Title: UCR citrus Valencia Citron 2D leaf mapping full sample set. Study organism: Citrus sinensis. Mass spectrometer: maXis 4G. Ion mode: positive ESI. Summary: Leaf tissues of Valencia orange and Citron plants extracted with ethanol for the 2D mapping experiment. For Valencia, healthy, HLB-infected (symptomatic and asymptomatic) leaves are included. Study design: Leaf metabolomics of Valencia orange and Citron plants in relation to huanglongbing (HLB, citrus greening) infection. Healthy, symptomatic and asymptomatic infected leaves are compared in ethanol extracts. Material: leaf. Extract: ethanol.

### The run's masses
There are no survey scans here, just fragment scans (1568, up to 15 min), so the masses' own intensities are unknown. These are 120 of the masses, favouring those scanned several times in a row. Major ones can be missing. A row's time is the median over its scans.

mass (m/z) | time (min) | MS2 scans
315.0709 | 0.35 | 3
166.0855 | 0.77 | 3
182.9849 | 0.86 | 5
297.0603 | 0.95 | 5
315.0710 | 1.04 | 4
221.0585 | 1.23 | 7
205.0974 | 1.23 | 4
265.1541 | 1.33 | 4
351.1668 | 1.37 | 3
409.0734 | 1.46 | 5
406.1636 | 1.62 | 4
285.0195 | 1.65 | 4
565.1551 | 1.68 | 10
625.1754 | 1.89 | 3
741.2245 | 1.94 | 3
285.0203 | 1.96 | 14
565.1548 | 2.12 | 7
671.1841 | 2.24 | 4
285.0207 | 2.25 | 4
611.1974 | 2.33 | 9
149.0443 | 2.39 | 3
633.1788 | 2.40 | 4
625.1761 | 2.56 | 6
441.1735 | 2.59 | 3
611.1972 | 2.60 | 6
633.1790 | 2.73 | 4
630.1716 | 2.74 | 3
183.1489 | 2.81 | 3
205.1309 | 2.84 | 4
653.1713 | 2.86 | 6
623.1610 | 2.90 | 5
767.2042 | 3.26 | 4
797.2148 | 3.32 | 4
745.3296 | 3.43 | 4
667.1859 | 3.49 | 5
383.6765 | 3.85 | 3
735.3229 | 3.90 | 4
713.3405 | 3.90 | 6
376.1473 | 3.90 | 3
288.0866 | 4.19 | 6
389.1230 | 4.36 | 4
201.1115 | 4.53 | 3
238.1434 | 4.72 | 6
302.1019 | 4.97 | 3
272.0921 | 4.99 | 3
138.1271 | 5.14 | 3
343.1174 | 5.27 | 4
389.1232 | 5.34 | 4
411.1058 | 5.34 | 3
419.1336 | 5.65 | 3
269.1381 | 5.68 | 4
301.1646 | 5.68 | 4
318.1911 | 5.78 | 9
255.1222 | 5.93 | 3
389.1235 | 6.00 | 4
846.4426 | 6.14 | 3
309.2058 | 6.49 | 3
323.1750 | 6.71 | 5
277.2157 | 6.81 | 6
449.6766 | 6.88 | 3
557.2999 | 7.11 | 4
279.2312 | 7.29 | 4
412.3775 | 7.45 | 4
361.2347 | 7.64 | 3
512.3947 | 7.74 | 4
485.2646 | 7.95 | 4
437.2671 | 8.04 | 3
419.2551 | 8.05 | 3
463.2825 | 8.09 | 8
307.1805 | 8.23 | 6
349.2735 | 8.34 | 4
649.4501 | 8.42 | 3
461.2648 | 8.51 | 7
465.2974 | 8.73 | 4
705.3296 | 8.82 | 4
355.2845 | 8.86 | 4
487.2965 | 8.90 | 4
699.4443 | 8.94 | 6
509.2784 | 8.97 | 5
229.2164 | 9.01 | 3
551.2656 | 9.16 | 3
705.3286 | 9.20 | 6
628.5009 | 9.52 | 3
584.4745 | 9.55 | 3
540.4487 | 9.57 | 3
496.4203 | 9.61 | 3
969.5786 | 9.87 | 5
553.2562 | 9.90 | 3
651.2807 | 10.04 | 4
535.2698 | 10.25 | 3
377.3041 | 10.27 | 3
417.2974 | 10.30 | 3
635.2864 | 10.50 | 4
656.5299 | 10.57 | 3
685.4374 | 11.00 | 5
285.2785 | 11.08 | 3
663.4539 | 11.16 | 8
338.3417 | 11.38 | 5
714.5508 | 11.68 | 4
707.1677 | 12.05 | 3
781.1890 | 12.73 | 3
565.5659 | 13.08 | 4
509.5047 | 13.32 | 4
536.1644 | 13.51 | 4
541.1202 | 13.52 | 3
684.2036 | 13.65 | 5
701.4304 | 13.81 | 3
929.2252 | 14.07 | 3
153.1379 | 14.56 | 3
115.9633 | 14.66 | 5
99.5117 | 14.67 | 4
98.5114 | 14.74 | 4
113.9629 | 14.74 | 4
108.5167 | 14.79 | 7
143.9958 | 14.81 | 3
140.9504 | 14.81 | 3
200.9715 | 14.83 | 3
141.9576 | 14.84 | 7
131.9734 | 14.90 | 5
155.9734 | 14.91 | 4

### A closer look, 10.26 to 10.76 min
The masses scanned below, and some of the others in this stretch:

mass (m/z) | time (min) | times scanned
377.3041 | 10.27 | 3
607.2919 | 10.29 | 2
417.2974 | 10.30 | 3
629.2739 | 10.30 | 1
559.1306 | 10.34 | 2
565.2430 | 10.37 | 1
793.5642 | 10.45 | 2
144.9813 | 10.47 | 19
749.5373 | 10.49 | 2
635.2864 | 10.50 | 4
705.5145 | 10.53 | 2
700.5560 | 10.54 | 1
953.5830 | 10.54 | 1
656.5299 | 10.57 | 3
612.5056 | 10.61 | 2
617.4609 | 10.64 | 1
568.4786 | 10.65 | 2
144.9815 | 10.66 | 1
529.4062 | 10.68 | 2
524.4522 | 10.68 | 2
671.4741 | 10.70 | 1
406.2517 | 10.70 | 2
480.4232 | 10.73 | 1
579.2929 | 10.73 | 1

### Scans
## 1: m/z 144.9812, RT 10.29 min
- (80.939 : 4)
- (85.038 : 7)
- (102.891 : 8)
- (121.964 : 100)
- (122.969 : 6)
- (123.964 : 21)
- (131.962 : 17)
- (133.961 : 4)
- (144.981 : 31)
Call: Likely inorganic or metal-containing ion.

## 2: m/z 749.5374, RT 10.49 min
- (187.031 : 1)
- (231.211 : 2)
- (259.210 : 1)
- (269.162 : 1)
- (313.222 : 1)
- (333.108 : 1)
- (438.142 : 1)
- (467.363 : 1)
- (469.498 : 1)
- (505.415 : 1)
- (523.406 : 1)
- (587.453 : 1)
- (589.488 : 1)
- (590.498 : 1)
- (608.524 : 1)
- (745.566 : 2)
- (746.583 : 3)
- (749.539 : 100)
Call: Unknown.

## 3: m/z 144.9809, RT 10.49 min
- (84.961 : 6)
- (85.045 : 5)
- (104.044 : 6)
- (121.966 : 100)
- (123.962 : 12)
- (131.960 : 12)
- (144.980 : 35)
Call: Likely inorganic or metal-containing ion.

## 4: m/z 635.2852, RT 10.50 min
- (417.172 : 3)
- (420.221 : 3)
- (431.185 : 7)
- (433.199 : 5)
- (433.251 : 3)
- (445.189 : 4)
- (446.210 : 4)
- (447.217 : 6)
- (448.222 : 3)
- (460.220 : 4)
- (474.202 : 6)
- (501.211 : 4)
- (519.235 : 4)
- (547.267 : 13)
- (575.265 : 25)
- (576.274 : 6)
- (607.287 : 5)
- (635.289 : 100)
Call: Losses from the precursor: CO to 607.287, C2H4O2 to 575.265.

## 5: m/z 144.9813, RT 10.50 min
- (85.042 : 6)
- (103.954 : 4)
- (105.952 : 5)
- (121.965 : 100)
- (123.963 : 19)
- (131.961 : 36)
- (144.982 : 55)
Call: Likely inorganic or metal-containing ion.

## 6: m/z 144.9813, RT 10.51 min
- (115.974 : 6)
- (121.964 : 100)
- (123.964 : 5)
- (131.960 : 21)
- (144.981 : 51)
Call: Likely inorganic or metal-containing ion.

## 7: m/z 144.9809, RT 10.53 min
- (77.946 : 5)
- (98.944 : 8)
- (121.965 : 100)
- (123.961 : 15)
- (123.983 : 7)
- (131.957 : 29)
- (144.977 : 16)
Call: Likely inorganic or metal-containing ion.

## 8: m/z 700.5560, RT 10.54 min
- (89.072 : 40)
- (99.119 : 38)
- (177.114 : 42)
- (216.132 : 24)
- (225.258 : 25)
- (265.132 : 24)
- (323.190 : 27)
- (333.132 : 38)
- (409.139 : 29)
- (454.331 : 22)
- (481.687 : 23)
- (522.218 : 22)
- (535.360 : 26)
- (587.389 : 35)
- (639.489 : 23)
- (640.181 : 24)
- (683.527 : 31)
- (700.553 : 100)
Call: Tentative composition C36H78NO11+.

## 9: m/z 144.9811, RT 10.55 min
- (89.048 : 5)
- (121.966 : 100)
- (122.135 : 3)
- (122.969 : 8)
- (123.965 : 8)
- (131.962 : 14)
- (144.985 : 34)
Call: Likely inorganic or metal-containing ion.

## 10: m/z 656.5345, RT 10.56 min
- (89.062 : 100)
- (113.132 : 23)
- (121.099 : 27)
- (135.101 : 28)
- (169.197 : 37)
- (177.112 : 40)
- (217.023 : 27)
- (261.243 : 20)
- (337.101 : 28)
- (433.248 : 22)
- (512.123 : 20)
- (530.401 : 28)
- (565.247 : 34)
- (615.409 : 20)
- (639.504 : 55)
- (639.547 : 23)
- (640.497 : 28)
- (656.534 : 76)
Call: Losses from the precursor: NH3 to 639.504. By mass alone: 135.101 C6H15O3+, 113.132 C8H17+.

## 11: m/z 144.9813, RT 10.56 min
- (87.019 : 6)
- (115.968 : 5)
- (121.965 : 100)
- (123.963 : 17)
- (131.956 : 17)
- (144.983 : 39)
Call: Likely inorganic or metal-containing ion.

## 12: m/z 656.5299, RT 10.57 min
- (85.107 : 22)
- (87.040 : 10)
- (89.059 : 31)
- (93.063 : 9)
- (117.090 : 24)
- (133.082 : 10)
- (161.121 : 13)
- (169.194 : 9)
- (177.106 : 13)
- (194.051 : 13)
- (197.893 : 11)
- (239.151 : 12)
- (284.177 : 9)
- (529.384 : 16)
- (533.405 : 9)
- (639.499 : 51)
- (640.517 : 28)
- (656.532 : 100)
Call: Losses from the precursor: NH3 to 639.499. By mass alone: 169.194 C12H25+, 89.059 C4H9O2+. Commonly read as 89.059 (polyethylene glycol unit), though other structures fit.

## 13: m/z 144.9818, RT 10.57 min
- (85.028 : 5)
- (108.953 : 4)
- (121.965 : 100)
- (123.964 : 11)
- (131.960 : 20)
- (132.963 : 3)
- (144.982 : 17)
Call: Likely inorganic or metal-containing ion.

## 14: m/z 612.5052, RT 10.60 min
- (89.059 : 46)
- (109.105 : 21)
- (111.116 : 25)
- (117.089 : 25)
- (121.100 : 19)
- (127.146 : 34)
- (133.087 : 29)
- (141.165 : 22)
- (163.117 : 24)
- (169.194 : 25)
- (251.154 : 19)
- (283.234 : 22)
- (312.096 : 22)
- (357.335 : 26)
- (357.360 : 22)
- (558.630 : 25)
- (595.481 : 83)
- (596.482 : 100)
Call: Tentative composition C32H70NO9+. This scan alone may not settle the call.

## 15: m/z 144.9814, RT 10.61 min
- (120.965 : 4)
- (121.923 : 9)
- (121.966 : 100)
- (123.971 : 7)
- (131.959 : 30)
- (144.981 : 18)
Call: Likely inorganic or metal-containing ion.

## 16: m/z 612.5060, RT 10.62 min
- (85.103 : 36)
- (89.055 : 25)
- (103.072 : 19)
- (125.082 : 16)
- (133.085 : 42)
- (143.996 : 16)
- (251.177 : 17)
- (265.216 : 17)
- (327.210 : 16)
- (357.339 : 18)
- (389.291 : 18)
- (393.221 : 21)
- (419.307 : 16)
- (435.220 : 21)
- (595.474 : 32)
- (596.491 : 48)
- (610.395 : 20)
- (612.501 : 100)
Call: Tentative composition C32H70NO9+. This scan alone may not settle the call.

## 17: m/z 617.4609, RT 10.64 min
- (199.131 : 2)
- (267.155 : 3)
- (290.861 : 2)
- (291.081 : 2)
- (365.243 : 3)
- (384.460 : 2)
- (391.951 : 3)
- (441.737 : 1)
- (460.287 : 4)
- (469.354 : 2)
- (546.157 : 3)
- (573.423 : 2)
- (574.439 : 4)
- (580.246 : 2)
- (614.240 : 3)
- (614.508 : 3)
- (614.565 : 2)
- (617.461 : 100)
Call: Tentative composition C32H66NaO9+. Another ion of the same compound would help confirm this.

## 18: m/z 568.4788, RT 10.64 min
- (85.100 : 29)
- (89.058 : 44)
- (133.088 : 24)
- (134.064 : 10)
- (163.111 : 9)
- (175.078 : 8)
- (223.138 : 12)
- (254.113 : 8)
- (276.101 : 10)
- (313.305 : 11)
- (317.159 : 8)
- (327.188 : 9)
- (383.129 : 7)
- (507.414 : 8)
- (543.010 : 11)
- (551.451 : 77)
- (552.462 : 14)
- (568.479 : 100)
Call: Tentative composition C30H66NO8+. This spectrum alone may not be enough to confirm it.
Annotated peaks: 85.100 C6H13+ | 163.111 C11H15O+ | 551.451 C30H63O8+ loss of NH3 | 568.479 precursor

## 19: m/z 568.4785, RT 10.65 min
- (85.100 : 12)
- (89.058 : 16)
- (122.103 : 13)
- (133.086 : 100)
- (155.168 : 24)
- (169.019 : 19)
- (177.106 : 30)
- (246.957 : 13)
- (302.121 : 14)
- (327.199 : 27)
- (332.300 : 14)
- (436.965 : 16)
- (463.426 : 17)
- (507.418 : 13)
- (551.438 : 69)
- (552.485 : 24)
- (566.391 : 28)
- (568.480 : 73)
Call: By mass alone: 89.058 C4H9O2+, 85.100 C6H13+. Commonly read as 89.058 (polyethylene glycol unit), though other structures fit.

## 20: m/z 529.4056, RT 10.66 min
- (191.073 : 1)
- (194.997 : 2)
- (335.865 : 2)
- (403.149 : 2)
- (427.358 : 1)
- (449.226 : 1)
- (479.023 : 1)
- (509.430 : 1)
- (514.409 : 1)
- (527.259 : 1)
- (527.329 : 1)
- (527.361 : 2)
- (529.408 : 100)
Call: Tentative composition C28H58NaO7+. Another ion of the same compound would help confirm this.

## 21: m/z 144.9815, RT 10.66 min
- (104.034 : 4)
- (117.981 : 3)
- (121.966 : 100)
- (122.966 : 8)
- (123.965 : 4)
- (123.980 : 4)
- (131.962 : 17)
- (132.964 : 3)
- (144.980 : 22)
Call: Likely inorganic or metal-containing ion.

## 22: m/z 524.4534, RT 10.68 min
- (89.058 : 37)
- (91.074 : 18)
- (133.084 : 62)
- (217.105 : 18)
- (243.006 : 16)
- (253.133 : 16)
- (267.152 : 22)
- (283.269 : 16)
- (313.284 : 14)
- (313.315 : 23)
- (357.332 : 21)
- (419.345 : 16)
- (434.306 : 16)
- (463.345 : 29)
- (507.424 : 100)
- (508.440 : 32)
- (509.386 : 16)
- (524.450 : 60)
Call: Tentative composition C28H62NO7+. This scan alone may not settle the call.

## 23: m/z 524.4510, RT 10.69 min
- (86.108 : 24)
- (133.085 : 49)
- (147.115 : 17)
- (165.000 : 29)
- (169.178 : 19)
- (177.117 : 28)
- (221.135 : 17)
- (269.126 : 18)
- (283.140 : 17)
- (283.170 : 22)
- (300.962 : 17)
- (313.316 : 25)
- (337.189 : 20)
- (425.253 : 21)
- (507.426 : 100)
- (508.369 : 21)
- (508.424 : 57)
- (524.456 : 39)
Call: Ion C28H62NO7+, likely [M+NH4]+ of C28H58O7; structure open.

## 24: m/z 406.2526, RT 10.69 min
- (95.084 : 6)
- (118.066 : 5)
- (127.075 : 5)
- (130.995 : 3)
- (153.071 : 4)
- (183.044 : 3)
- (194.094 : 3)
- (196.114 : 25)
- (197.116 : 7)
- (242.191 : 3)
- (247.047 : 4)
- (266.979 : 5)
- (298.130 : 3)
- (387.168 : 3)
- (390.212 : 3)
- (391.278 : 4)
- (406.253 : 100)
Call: The ion is C30H32N+. This scan alone may not settle the call.

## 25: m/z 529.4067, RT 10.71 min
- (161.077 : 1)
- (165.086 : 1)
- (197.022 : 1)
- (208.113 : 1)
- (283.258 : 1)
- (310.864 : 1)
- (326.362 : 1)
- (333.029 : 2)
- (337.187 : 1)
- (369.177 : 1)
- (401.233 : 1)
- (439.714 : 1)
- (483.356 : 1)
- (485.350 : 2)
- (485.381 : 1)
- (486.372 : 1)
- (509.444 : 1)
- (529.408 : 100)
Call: Appears at about the same time as scan 23, and together they fit one molecule, C28H58O7, as [M+NH4]+ there and [M+Na]+ here. The ion is then C28H58NaO7+.

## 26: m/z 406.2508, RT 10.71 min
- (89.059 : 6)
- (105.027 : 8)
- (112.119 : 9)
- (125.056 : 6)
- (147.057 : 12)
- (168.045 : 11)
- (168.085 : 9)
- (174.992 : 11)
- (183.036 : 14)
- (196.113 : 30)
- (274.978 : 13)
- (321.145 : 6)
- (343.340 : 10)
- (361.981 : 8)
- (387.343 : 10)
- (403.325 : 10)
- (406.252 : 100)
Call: The ion is C30H32N+. This scan alone may not settle the call.

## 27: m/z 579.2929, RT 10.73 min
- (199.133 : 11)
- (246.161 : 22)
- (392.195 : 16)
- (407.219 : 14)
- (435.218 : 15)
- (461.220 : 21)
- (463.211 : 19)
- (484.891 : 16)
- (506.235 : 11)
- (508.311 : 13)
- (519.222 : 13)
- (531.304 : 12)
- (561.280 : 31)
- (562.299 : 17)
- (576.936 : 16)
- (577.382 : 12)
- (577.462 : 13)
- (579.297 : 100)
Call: Losses from the precursor: H2O to 561.280. Tentative formulas, best first: C29H43N2O10+, score 0.09.

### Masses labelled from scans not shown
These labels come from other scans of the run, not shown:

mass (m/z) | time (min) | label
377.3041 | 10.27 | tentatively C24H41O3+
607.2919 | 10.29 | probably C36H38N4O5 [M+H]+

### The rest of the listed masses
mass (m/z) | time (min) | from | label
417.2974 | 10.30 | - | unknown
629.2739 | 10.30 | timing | probably [M+Na]+ of the molecule that gives 607.2919 (C36H38N4O5)
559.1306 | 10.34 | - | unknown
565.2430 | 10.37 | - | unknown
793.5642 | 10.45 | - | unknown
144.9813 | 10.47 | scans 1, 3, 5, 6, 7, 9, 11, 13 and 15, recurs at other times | probably an inorganic or metal-containing ion (perhaps background, or a peak's tail)
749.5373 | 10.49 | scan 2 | unknown
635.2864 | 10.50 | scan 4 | unknown
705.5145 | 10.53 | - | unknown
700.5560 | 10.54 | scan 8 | tentatively C36H78NO11+, in a PEG-type series, so probably a contaminant
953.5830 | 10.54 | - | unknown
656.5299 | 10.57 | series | likely a PEG-type polymer or detergent, one of a series with steps of C2H4O
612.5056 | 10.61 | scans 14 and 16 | tentatively C32H70NO9+, in a PEG-type series, so probably a contaminant
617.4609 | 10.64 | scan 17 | tentatively C32H66NaO9+
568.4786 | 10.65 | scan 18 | tentatively C30H66NO8+, in a PEG-type series, so probably a contaminant
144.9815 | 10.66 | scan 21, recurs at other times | probably an inorganic or metal-containing ion (perhaps background, or a peak's tail)
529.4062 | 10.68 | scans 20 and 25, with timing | probably [M+Na]+ of the molecule that gives 524.4522 (C28H58O7), in a PEG-type series, so probably a contaminant
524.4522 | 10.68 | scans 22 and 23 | probably C28H58O7 [M+NH4]+, in a PEG-type series, so probably a contaminant
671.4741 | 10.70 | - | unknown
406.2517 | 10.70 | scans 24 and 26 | probably C30H32N+
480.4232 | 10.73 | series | likely a PEG-type polymer or detergent, one of a series with steps of C2H4O
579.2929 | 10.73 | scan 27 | unknown

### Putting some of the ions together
- At 10.29 min, 2 masses probably come from one molecule, C36H38N4O5: 607.2919 [M+H]+ and 629.2739 [M+Na]+.
- At 10.68 min, 2 masses probably come from one molecule, C28H58O7, in a PEG-type series, so probably a contaminant: 524.4522 [M+NH4]+ and 529.4062 [M+Na]+.